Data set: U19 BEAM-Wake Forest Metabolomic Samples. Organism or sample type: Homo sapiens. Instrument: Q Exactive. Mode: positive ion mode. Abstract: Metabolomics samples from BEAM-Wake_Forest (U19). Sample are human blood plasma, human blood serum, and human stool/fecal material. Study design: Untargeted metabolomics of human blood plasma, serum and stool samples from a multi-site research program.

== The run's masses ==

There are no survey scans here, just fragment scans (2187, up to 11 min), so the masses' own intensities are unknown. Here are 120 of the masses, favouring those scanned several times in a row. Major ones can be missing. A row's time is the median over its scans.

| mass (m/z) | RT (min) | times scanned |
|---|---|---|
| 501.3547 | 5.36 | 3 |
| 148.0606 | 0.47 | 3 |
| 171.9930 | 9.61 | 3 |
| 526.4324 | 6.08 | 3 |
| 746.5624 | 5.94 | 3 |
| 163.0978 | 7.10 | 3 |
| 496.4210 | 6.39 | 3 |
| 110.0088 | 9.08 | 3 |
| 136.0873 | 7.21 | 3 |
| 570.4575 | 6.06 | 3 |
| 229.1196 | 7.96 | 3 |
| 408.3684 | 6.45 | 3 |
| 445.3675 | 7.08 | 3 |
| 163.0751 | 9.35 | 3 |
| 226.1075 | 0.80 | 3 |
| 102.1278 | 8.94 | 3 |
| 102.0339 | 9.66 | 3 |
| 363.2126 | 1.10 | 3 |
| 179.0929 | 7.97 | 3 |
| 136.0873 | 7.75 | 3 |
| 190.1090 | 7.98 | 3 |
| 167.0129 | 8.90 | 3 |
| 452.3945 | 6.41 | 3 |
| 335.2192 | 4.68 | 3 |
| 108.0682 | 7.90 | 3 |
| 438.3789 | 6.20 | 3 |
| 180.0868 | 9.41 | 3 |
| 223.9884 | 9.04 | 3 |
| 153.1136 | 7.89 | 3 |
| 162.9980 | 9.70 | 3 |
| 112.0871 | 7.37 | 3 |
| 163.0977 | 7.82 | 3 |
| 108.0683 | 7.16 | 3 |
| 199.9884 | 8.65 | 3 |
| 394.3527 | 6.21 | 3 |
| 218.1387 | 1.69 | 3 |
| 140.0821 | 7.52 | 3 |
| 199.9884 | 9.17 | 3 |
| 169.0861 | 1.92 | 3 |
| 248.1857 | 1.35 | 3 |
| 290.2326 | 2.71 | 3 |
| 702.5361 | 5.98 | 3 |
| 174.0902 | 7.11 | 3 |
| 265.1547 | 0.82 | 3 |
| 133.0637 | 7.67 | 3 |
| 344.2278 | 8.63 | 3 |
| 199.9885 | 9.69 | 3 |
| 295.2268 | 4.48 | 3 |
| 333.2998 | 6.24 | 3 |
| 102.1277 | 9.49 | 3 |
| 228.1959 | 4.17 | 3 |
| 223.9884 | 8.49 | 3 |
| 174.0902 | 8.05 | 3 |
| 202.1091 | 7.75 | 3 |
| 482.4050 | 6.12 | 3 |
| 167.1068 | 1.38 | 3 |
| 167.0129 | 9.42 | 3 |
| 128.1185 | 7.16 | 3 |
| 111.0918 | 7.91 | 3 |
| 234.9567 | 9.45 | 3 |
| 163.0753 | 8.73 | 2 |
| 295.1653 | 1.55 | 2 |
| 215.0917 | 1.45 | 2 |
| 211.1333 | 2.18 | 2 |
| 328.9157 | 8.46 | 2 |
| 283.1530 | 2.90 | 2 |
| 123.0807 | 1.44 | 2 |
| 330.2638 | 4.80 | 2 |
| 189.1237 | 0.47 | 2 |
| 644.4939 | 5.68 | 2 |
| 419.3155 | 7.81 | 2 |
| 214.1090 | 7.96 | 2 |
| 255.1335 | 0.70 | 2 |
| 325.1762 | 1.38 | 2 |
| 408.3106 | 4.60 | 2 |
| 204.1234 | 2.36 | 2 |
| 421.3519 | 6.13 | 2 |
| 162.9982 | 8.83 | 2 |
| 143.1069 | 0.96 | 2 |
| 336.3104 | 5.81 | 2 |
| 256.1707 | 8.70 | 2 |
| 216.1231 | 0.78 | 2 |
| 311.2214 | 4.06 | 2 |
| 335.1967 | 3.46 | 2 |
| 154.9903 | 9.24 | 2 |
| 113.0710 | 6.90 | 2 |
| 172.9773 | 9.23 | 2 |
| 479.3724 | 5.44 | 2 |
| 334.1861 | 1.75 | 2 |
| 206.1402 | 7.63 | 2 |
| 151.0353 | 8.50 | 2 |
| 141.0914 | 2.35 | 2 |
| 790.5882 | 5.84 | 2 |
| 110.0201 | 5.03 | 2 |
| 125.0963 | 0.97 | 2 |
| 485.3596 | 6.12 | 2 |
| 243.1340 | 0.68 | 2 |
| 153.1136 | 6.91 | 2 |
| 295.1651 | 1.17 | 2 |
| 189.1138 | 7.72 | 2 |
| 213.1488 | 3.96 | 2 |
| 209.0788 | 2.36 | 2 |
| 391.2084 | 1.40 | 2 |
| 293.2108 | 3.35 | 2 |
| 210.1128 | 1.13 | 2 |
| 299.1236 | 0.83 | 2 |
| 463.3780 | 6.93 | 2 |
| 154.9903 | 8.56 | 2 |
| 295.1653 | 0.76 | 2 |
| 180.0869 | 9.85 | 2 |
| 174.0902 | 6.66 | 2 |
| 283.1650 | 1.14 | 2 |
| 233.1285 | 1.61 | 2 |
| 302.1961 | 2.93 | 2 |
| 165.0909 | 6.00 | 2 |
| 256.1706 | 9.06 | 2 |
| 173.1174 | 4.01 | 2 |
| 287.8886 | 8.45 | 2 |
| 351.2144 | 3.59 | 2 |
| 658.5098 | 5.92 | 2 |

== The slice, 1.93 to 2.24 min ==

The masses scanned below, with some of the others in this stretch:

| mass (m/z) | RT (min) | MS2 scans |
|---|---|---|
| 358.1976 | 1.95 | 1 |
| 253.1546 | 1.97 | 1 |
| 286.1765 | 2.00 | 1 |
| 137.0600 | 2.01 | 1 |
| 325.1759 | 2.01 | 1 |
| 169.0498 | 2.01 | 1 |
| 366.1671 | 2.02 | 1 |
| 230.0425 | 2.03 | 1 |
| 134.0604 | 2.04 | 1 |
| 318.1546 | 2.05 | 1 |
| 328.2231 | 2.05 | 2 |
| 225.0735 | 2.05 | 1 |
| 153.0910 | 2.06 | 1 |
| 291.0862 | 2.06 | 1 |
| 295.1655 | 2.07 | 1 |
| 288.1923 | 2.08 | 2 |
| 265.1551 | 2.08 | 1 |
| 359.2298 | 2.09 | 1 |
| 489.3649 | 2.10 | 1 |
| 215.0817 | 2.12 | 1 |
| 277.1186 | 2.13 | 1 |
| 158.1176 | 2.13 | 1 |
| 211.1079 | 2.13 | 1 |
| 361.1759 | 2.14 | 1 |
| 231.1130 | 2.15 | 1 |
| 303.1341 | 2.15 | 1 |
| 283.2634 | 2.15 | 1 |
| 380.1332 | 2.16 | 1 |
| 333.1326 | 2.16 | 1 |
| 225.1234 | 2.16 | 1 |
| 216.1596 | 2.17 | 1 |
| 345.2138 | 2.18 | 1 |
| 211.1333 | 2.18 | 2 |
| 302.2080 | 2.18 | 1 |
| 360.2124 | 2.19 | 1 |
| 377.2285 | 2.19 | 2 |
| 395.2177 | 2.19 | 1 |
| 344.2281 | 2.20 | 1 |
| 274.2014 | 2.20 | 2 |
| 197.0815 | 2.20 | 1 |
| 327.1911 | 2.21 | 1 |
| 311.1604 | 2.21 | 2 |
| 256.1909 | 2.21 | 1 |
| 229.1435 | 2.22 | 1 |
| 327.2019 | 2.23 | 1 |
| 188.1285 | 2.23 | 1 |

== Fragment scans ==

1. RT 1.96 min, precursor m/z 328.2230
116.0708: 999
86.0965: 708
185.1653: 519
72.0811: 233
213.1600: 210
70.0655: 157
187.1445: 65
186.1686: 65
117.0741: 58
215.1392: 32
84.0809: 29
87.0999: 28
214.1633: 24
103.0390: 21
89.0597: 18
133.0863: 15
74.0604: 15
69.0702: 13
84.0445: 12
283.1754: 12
Ion C16H30N3O4+, likely [M+H]+ of C16H29N3O4; structure open. Class: Carboxylic acids and derivatives.
Fragment ions:
70.0655 C4H8N+
72.0811 C4H10N+
86.0965 C5H12N+
116.0708 C5H10NO2+
185.1653 C10H21N2O+
187.1445 C9H19N2O2+
213.1600 C11H21N2O2+
Ranked candidates for C16H29N3O4 [M+H]+:
Ile-Val-Pro, CCC(C)C(N)C(=O)NC(C(=O)N1CCCC1C(=O)O)C(C)C, p=10%
Val-Ile-Pro, CCC(C)C(NC(=O)C(N)C(C)C)C(=O)N1CCCC1C(=O)O, p=8%
Leu-Val-Pro, CC(C)CC(N)C(=O)NC(C(=O)N1CCCC1C(=O)O)C(C)C, p=6%
Val-Leu-Pro, CC(C)CC(NC(=O)C(N)C(C)C)C(=O)N1CCCC1C(=O)O, p=4%
none of these, p=72%

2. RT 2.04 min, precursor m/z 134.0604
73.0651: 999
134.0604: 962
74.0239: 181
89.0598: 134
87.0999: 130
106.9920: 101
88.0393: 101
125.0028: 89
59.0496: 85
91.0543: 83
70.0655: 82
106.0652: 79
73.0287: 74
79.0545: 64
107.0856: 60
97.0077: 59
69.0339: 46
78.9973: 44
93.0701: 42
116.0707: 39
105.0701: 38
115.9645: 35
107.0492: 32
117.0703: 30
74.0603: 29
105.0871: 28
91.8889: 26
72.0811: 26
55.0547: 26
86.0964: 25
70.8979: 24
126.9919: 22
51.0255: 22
Ion formula C8H8NO+; adduct and structure open. This scan alone may not settle the call. Much of the strong signal is not assigned to this ion.

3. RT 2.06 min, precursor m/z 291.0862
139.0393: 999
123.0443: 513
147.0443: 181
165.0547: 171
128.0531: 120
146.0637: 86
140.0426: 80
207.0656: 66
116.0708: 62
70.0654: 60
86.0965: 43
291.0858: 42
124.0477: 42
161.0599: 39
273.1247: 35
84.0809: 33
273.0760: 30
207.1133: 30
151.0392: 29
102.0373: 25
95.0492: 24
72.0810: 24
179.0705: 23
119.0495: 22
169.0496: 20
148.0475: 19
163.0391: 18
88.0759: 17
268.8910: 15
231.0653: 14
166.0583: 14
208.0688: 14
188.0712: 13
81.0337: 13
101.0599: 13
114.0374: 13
[M+H]+ of C15H14O6. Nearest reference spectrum epicatechin, Oc1cc(O)c2c(c1)OC(c1ccc(O)c(O)c1)C(O)C2; the fit is partial, so an isomer is as likely. Alternative with the same formula: 3`,4,4`,5,7-Pentahydroxyflavan (Oc1cc(O)c2c(c1)OC(c1ccc(O)c(O)c1)CC2O).
Fragment ions:
95.0492 C6H7O+
119.0495 C8H7O+
123.0443 C7H7O2+
139.0393 C7H7O3+
147.0443 C9H7O2+
151.0392 C8H7O3+
161.0599 C10H9O2+
163.0391 C9H7O3+
165.0547 C9H9O3+
169.0496 C8H9O4+
179.0705 C10H11O3+
207.0656 C11H11O4+ (loss of C4H4O2)
291.0858 C15H15O6+ (precursor)

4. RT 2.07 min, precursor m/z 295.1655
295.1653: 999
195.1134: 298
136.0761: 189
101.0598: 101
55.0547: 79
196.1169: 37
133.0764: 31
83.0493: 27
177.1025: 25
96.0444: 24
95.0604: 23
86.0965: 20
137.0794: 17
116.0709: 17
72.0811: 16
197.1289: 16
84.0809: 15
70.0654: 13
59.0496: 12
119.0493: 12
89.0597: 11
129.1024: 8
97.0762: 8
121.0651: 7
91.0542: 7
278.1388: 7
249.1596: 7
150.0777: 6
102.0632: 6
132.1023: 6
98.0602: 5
Ion formula C15H23N2O4+; adduct and structure open.
Fragment ions:
55.0547 C4H7+
59.0496 C3H7O+
70.0654 C4H8N+
72.0811 C4H10N+
83.0493 C5H7O+
84.0809 C5H10N+
86.0965 C5H12N+
95.0604 C5H7N2+
96.0444 C5H6NO+
101.0598 C5H9O2+
116.0709 C5H10NO2+
133.0764 C8H9N2+
136.0761 C8H10NO+
177.1025 C10H13N2O+
195.1134 C10H15N2O2+
197.1289 C10H17N2O2+ (loss of C5H6O2)
295.1653 C15H23N2O4+ (precursor)

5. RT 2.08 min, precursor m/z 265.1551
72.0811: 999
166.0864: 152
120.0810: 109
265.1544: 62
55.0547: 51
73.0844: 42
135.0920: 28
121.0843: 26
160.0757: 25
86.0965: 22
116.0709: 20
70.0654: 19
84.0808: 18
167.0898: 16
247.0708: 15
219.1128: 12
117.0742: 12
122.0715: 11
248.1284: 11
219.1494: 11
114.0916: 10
Level 2: Valylphenylalanine | C14H20N2O3 | [M+H]+ | O=C(NC(Cc1ccccc1)C(=O)O)C(N)C(C)C.
Fragment ions:
55.0547 C4H7+
70.0654 C4H8N+
72.0811 C4H10N+ valine immonium
84.0808 C5H10N+
86.0965 C5H12N+
116.0709 C5H10NO2+
120.0810 C8H10N+ phenylalanine immonium
166.0864 C9H12NO2+ (piece *NC(Cc1ccccc1)C(=O)O)
265.1544 C14H21N2O3+ (precursor)

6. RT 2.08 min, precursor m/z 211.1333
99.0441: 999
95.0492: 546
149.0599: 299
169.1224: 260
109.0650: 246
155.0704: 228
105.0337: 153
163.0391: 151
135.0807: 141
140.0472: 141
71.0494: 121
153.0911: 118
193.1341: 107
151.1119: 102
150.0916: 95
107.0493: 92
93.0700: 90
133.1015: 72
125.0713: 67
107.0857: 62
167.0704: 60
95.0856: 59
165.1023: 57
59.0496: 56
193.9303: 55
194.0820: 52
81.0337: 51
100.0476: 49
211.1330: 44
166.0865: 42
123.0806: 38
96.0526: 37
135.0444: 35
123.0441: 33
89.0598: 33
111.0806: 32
Ion C12H19O3+, likely [M+H]+ of C12H18O3; structure open.
Fragment ions:
59.0496 C3H7O+
71.0494 C4H7O+
81.0337 C5H5O+
93.0700 C7H9+
95.0492 C6H7O+
95.0856 C7H11+
99.0441 C5H7O2+
105.0337 C7H5O+
107.0493 C7H7O+
107.0857 C8H11+
109.0650 C7H9O+
133.1015 C10H13+ (loss of C2H6O3)
135.0807 C9H11O+ (loss of C3H8O2)
140.0472 C7H8O3+•
149.0599 C9H9O2+
151.1119 C10H15O+ (loss of C2H4O2)
153.0911 C9H13O2+ (loss of C3H6O)
155.0704 C8H11O3+ (loss of C4H8)
167.0704 C9H11O3+ (loss of C3H8)
169.1224 C10H17O2+ (loss of C2H2O)
211.1330 C12H19O3+ (precursor)

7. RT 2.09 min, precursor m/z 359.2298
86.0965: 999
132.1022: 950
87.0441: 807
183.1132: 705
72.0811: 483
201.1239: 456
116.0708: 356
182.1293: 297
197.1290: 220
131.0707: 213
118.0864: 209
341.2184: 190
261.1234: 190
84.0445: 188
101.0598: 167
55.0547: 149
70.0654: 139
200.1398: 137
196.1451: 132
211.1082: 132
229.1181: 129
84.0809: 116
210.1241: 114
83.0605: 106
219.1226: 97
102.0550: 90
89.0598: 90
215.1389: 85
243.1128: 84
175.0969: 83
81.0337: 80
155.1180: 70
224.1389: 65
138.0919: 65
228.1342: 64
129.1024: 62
Ion C16H31N4O5+, likely [M+H]+ of C16H30N4O5; structure open.
Fragment ions:
55.0547 C4H7+
70.0654 C4H8N+
72.0811 C4H10N+
81.0337 C5H5O+
83.0605 C4H7N2+
84.0445 C4H6NO+
84.0809 C5H10N+
86.0965 C5H12N+
87.0441 C4H7O2+
89.0598 C4H9O2+
101.0598 C5H9O2+
102.0550 C4H8NO2+
116.0708 C5H10NO2+
118.0864 C5H12NO2+
129.1024 C6H13N2O+
131.0707 C6H11O3+
132.1022 C6H14NO2+
138.0919 C8H12NO+
155.1180 C8H15N2O+
175.0969 C8H15O4+
182.1293 C9H16N3O+
183.1132 C9H15N2O2+
196.1451 C10H18N3O+
197.1290 C10H17N2O2+
200.1398 C9H18N3O2+
201.1239 C9H17N2O3+
210.1241 C10H16N3O2+
211.1082 C10H15N2O3+
215.1389 C10H19N2O3+
219.1226 C10H19O5+
224.1389 C11H18N3O2+
228.1342 C10H18N3O3+
229.1181 C10H17N2O4+
341.2184 C16H29N4O4+ (loss of H2O)

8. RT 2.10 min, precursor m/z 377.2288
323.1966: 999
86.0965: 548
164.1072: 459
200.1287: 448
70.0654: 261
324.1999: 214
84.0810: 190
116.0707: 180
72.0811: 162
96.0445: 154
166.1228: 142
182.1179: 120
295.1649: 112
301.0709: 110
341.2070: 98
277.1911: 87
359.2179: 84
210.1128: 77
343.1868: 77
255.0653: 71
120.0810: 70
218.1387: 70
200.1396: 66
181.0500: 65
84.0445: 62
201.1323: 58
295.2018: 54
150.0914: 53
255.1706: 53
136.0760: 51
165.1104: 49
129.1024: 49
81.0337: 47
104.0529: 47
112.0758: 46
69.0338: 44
Ion C17H33N2O7+, likely [M+H]+ of C17H32N2O7; structure open.
Fragment ions:
69.0338 C4H5O+
70.0654 C4H8N+
72.0811 C4H10N+
81.0337 C5H5O+
84.0445 C4H6NO+
84.0810 C5H10N+
86.0965 C5H12N+
96.0445 C5H6NO+
112.0758 C6H10NO+
116.0707 C5H10NO2+
120.0810 C8H10N+
129.1024 C6H13N2O+
136.0760 C8H10NO+
150.0914 C9H12NO+
164.1072 C10H14NO+
166.1228 C10H16NO+
181.0500 C9H9O4+
182.1179 C10H16NO2+
200.1287 C10H18NO3+
218.1387 C10H20NO4+
255.1706 C13H23N2O3+
277.1911 C16H25N2O2+
295.1649 C15H23N2O4+
295.2018 C16H27N2O3+
323.1966 C17H27N2O4+ (loss of 3 H2O)
341.2070 C17H29N2O5+ (loss of 2 H2O)
343.1868 C16H27N2O6+
359.2179 C17H31N2O6+ (loss of H2O)

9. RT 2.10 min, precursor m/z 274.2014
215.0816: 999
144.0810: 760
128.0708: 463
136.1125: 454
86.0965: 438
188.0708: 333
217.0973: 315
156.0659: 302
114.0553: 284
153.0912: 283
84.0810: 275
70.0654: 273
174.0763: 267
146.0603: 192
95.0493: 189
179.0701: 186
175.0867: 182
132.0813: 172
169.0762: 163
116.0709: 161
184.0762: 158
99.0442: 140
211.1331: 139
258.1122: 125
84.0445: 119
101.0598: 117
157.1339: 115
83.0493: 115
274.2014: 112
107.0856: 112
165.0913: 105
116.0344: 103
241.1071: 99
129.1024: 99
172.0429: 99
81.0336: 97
Best ion formula, uncertain: C14H28NO4+. This scan alone may not settle the call.
Fragment ions:
70.0654 C4H8N+
81.0336 C5H5O+
83.0493 C5H7O+
84.0445 C4H6NO+
84.0810 C5H10N+
86.0965 C5H12N+
95.0493 C6H7O+
99.0442 C5H7O2+
101.0598 C5H9O2+
107.0856 C8H11+
114.0553 C5H8NO2+
116.0344 C4H6NO3+
116.0709 C5H10NO2+
128.0708 C6H10NO2+
132.0813 C9H10N+
136.1125 C9H14N+
144.0810 C10H10N+
174.0763 C7H12NO4+
211.1331 C12H19O3+
274.2014 C14H28NO4+ (precursor)

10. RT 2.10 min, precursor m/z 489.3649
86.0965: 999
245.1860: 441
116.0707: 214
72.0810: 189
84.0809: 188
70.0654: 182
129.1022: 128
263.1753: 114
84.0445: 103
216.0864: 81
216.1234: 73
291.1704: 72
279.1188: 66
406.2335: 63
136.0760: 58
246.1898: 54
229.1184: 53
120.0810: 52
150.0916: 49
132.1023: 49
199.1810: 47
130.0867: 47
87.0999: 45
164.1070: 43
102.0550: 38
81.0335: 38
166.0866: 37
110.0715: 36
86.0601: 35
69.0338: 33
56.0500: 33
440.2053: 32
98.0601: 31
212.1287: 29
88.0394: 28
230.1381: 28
Ion formula C24H49N4O6+; adduct and structure open.
Fragment ions:
70.0654 C4H8N+
72.0810 C4H10N+
84.0445 C4H6NO+
84.0809 C5H10N+
86.0965 C5H12N+
116.0707 C5H10NO2+
120.0810 C8H10N+
129.1022 C6H13N2O+
130.0867 C6H12NO2+
132.1023 C6H14NO2+
136.0760 C8H10NO+
150.0916 C9H12NO+
164.1070 C10H14NO+
199.1810 C11H23N2O+
216.0864 C9H14NO5+
216.1234 C10H18NO4+
229.1184 C10H17N2O4+
245.1860 C12H25N2O3+
263.1753 C15H23N2O2+
Ranked candidates for C12H24N2O3 [2M+H]+:
H-Leu-Ile-OH, CCC(C)C(NC(=O)C(N)CC(C)C)C(=O)O, p=27%
Leucylleucine, CC(C)CC(N)C(=O)NC(CC(C)C)C(=O)O, p=13%
Isoleucylisoleucine, CCC(C)C(N)C(=O)NC(C(=O)O)C(C)CC, p=11%
H-Ile-Leu-OH, CCC(C)C(N)C(=O)NC(CC(C)C)C(=O)O, p=9%
none of these, p=40%

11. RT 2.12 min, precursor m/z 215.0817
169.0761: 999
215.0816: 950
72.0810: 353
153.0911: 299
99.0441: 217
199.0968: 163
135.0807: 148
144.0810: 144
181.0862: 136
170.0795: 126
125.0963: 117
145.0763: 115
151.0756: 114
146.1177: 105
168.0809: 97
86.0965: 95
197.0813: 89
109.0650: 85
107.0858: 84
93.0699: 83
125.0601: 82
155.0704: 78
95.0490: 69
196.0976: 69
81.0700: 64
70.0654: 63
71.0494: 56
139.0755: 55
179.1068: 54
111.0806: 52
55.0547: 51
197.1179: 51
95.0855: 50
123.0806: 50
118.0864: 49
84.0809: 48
Best ion formula, uncertain: C12H11N2O2+.

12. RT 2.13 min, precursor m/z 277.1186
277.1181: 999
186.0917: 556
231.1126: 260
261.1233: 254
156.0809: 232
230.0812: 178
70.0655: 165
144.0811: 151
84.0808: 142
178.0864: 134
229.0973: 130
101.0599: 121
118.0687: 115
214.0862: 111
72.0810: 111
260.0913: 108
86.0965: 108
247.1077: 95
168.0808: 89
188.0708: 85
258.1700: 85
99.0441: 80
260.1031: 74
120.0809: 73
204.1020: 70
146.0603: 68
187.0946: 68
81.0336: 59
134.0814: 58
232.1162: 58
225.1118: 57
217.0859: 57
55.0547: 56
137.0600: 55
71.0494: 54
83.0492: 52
Ion C14H17N2O4+, likely [M+H]+ of C14H16N2O4; structure open.
Fragment ions:
55.0547 C4H7+
70.0655 C4H8N+
71.0494 C4H7O+
72.0810 C4H10N+
81.0336 C5H5O+
83.0492 C5H7O+
84.0808 C5H10N+
86.0965 C5H12N+
99.0441 C5H7O2+
101.0599 C5H9O2+
120.0809 C8H10N+
134.0814 C5H12NO3+
137.0600 C8H9O2+
144.0811 C10H10N+
146.0603 C9H8NO+
156.0809 C11H10N+
168.0808 C12H10N+
178.0864 C10H12NO2+ (loss of C4H5NO2)
186.0917 C12H12NO+ (loss of C2H5NO3)
188.0708 C11H10NO2+ (loss of C3H7NO2)
204.1020 C12H14NO2+ (loss of C2H3NO2)
214.0862 C13H12NO2+ (loss of CH5NO2)
217.0859 C13H13O3+ (loss of CH4N2O)
229.0973 C13H13N2O2+ (loss of CH4O2)
230.0812 C13H12NO3+ (loss of CH5NO)
231.1126 C13H15N2O2+ (loss of CH2O2)
247.1077 C13H15N2O3+ (loss of CH2O)
260.0913 C14H14NO4+ (loss of NH3)
277.1181 C14H17N2O4+ (precursor)

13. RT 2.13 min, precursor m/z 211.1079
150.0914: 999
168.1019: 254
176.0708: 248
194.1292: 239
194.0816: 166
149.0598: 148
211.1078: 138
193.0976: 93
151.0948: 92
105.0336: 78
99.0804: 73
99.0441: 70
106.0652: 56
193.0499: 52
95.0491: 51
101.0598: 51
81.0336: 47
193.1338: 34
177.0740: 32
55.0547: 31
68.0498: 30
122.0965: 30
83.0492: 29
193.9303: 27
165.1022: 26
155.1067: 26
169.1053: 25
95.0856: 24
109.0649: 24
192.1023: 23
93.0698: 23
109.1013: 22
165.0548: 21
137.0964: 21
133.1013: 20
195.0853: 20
Ion C10H15N2O3+, likely [M+H]+ of C10H14N2O3; structure open.
Fragment ions:
81.0336 C5H5O+
95.0491 C6H7O+
99.0441 C5H7O2+
99.0804 C6H11O+
101.0598 C5H9O2+
105.0336 C7H5O+
106.0652 C7H8N+
149.0598 C9H9O2+ (loss of CH6N2O)
150.0914 C9H12NO+ (loss of CH3NO2)
168.1019 C9H14NO2+ (loss of HNCO)
176.0708 C10H10NO2+ (loss of H2O + NH3)
193.0976 C10H13N2O2+ (loss of H2O)
194.0816 C10H12NO3+ (loss of NH3)
211.1078 C10H15N2O3+ (precursor)
Ranked candidates for C10H14N2O3 [M+H]+:
NC(=O)c1ccn(CCCCC(=O)O)c1 (in silico), p=10%
none of these, p=90%

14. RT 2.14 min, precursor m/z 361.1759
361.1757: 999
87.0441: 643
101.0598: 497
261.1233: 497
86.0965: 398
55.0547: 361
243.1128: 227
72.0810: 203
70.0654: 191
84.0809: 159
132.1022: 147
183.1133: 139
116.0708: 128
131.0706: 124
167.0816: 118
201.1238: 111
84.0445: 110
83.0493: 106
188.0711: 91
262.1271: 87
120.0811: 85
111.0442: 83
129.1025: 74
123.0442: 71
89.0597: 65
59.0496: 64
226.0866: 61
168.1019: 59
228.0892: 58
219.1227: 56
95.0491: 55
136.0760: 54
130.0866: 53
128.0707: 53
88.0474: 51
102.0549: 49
Candidate ion formulas, none certain: C19H25N2O5+, score 0.77. Top candidate: [M+H]+ of C19H24N2O5. If C19H25N2O5+: peaks explained: 261.1233 C14H17N2O3+, 243.1128 C14H15N2O2+, 226.0866 C14H12NO2+, 219.1227 C10H19O5+, 201.1238 C9H17N2O3+, 188.0711 C11H10NO2+, 183.1133 C9H15N2O2+, 168.1019 C9H14NO2+, 167.0816 C8H11N2O2+, 136.0760 C8H10NO+, 132.1022 C6H14NO2+, 131.0706 C6H11O3+, 130.0866 C6H12NO2+, 129.1025 C6H13N2O+, 128.0707 C6H10NO2+, 123.0442 C7H7O2+, 120.0811 C8H10N+, 116.0708 C5H10NO2+, 111.0442 C6H7O2+, 102.0549 C4H8NO2+, 101.0598 C5H9O2+, 95.0491 C6H7O+, 87.0441 C4H7O2+, 86.0965 C5H12N+, 84.0809 C5H10N+, 84.0445 C4H6NO+, 83.0493 C5H7O+, 72.0810 C4H10N+, 70.0654 C4H8N+, 59.0496 C3H7O+, 55.0547 C4H7+. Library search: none.

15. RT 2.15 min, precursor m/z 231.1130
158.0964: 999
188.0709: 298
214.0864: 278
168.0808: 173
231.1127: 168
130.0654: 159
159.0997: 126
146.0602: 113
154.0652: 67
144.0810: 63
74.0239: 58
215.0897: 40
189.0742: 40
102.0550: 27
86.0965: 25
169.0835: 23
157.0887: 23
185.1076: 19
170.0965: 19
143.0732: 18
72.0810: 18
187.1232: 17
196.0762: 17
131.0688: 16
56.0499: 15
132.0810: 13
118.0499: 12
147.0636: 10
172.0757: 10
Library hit: Tetrahydroharman-3-carboxylic acid; C13H14N2O2; [M+H]+; c1ccc2c3c([nH]c2c1)C(C)NC(C(=O)O)C3.
Fragment ions:
56.0499 C3H6N+
74.0239 C2H4NO2+
102.0550 C4H8NO2+
130.0654 C9H8N+ indolylmethyl (quinolinium)
132.0810 C9H10N+ (loss of C4H5NO2)
144.0810 C10H10N+ (loss of C3H5NO2)
146.0602 C9H8NO+ (loss of C4H7NO)
154.0652 C11H8N+ (loss of C2H7NO2)
158.0964 C11H12N+ (loss of C2H3NO2)
168.0808 C12H10N+ (loss of CH5NO2)
170.0965 C12H12N+ (loss of CH3NO2)
172.0757 C11H10NO+ (loss of C2H5NO)
185.1076 C12H13N2+ (loss of CH2O2)
187.1232 C12H15N2+ (loss of CO2)
188.0709 C11H10NO2+ (loss of C2H5N)
196.0762 C13H10NO+ (loss of H2O + NH3)
214.0864 C13H12NO2+ (loss of NH3)
231.1127 C13H15N2O2+ (precursor)

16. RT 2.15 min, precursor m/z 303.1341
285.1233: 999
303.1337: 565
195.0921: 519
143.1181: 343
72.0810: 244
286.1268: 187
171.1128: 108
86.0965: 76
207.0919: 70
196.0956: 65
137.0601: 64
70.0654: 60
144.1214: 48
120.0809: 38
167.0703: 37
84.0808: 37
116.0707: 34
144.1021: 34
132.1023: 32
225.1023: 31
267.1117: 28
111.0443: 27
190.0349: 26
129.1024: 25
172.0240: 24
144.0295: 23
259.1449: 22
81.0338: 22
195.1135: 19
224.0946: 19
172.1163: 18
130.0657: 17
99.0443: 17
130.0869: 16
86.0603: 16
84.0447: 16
[M+H]+ of C16H18N2O4; best candidate, uncertain: Aspergillspin B, OCC(O)C(O)CC(O)c1nccc2c1[nH]c1ccccc12.
Fragment ions:
70.0654 C4H8N+
72.0810 C4H10N+
86.0965 C5H12N+
137.0601 C8H9O2+
171.1128 C8H15N2O2+
195.0921 C13H11N2+
207.0919 C14H11N2+
285.1233 C16H17N2O3+ (loss of H2O)
303.1337 C16H19N2O4+ (precursor)
Ranked candidates for C16H18N2O4 [M+H]+:
Aspergillspin B, OCC(O)C(O)CC(O)c1nccc2c1[nH]c1ccccc12, p=52%
none of these, p=48%

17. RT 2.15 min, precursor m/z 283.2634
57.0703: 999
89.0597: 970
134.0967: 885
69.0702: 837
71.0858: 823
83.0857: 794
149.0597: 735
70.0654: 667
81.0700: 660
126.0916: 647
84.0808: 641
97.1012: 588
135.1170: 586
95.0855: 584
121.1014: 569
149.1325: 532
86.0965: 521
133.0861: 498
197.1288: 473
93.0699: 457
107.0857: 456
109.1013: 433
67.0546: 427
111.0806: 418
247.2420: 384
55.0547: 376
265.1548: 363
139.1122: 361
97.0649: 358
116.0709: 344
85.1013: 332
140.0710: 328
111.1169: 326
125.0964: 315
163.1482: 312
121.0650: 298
Mass differences fit 2 H2O to 247.2420. Fragments with one fitting formula: 139.1122 C9H15O+, 125.0964 C8H13O+, 111.1169 C8H15+, 111.0806 C7H11O+, 109.1013 C8H13+, 97.1012 C7H13+, 97.0649 C6H9O+, 95.0855 C7H11+, 89.0597 C4H9O2+, 85.1013 C6H13+, 83.0857 C6H11+, 81.0700 C6H9+, 71.0858 C5H11+, 70.0654 C4H8N+, 69.0702 C5H9+, 67.0546 C5H7+, 57.0703 C4H9+, 55.0547 C4H7+. No formula scored well. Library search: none.

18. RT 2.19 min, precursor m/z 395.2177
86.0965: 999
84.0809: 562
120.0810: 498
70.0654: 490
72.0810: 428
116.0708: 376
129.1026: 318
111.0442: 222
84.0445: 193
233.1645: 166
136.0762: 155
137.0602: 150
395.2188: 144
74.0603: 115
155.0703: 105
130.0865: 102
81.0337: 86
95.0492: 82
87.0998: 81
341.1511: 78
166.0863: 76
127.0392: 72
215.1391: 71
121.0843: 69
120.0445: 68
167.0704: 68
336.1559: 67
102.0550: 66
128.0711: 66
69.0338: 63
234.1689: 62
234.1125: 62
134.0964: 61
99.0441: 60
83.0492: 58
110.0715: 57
Mass differences fit C6H10O5 to 233.1645. Candidate ion formulas, none certain: C20H31N2O6+, score 0.68. Top candidate: [M+H]+ of C20H30N2O6. If C20H31N2O6+: peaks explained: 234.1125 C13H16NO3+, 233.1645 C14H21N2O+, 215.1391 C10H19N2O3+, 167.0704 C9H11O3+, 166.0863 C9H12NO2+, 155.0703 C8H11O3+, 137.0602 C8H9O2+, 136.0762 C8H10NO+, 134.0964 C9H12N+, 130.0865 C6H12NO2+, 129.1026 C6H13N2O+, 128.0711 C6H10NO2+, 127.0392 C6H7O3+, 120.0810 C8H10N+, 120.0445 C7H6NO+, 116.0708 C5H10NO2+, 111.0442 C6H7O2+, 102.0550 C4H8NO2+, 99.0441 C5H7O2+, 95.0492 C6H7O+, 86.0965 C5H12N+, 84.0809 C5H10N+, 84.0445 C4H6NO+, 83.0492 C5H7O+, 81.0337 C5H5O+, 74.0603 C3H8NO+, 72.0810 C4H10N+, 70.0654 C4H8N+, 69.0338 C4H5O+. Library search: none.

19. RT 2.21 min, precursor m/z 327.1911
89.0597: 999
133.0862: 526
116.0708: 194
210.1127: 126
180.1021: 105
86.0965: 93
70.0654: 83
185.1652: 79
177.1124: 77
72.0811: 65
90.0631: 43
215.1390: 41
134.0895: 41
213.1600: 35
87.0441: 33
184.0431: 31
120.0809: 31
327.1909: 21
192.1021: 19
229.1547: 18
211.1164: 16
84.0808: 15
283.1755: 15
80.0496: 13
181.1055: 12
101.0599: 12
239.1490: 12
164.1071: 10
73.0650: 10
Ion C16H27N2O5+, likely [M+H]+ of C16H26N2O5; structure open.
Fragment ions:
70.0654 C4H8N+
72.0811 C4H10N+
86.0965 C5H12N+
89.0597 C4H9O2+
116.0708 C5H10NO2+
133.0862 C6H13O3+
177.1124 C8H17O4+
180.1021 C10H14NO2+
185.1652 C10H21N2O+
210.1127 C11H16NO3+
215.1390 C10H19N2O3+
327.1909 C16H27N2O5+ (precursor)

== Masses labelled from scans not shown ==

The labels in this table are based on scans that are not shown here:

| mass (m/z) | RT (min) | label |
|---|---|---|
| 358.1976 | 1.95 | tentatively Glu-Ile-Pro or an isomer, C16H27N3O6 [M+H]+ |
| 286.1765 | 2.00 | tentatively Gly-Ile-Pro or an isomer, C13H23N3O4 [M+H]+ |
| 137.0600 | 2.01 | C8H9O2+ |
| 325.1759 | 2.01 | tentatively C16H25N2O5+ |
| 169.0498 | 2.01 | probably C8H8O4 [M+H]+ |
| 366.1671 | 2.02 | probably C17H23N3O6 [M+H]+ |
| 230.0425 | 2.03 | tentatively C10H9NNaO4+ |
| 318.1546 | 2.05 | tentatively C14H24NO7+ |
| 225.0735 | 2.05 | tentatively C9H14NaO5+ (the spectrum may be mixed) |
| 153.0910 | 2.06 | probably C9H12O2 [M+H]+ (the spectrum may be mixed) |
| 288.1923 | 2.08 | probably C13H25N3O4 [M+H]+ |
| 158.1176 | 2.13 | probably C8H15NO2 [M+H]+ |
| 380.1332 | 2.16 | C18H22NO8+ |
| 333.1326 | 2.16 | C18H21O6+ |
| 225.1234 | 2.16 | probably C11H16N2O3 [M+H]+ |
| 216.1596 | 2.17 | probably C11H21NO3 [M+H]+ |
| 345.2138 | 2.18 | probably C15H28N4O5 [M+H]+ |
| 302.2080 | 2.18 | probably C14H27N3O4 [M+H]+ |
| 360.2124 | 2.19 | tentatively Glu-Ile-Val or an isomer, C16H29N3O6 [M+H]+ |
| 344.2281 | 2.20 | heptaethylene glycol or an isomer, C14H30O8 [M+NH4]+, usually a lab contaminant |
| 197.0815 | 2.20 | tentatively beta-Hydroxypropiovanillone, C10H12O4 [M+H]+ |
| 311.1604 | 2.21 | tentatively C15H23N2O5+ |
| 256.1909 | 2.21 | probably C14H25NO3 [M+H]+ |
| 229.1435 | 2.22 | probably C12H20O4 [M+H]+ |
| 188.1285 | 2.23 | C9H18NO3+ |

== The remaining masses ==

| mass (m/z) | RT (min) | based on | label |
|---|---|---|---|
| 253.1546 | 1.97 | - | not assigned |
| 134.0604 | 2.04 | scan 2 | probably C8H8NO+ (the spectrum may be mixed) |
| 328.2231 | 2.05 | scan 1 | probably C16H29N3O4 [M+H]+ |
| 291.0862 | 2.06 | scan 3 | tentatively epicatechin or an isomer, C15H14O6 [M+H]+ |
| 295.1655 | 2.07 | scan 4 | C15H23N2O4+ |
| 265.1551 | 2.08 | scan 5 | putatively Valylphenylalanine, C14H20N2O3 [M+H]+ |
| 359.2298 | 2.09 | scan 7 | probably C16H30N4O5 [M+H]+ |
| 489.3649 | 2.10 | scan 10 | C24H49N4O6+ |
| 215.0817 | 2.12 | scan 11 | tentatively C12H11N2O2+ |
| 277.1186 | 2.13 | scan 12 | probably C14H16N2O4 [M+H]+ |
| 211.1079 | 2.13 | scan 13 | probably C10H14N2O3 [M+H]+ |
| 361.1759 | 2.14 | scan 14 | not assigned |
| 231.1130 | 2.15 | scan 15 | putatively Tetrahydroharman-3-carboxylic acid, C13H14N2O2 [M+H]+ |
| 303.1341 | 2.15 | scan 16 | tentatively Aspergillspin B, C16H18N2O4 [M+H]+ |
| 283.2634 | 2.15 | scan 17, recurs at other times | not assigned (perhaps background, or a peak's tail) |
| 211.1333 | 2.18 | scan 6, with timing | probably [M+H-H2O]+ of the molecule that gives 229.1435 (C12H20O4) |
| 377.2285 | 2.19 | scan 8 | probably C17H32N2O7 [M+H]+ |
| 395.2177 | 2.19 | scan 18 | not assigned |
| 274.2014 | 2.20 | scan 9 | tentatively C14H28NO4+ |
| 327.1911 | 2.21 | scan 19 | probably C16H26N2O5 [M+H]+ |
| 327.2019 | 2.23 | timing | probably [M+H]+ of the molecule that gives 344.2281 (heptaethylene glycol or an isomer), usually a lab contaminant |

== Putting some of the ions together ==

- At 2.20 min, 2 masses probably come from one molecule, heptaethylene glycol or an isomer (C14H30O8), usually a lab contaminant: 344.2281 [M+NH4]+ and 327.2019 [M+H]+.
- At 2.22 min, 2 masses probably come from one molecule, C12H20O4: 229.1435 [M+H]+ and 211.1333 [M+H-H2O]+.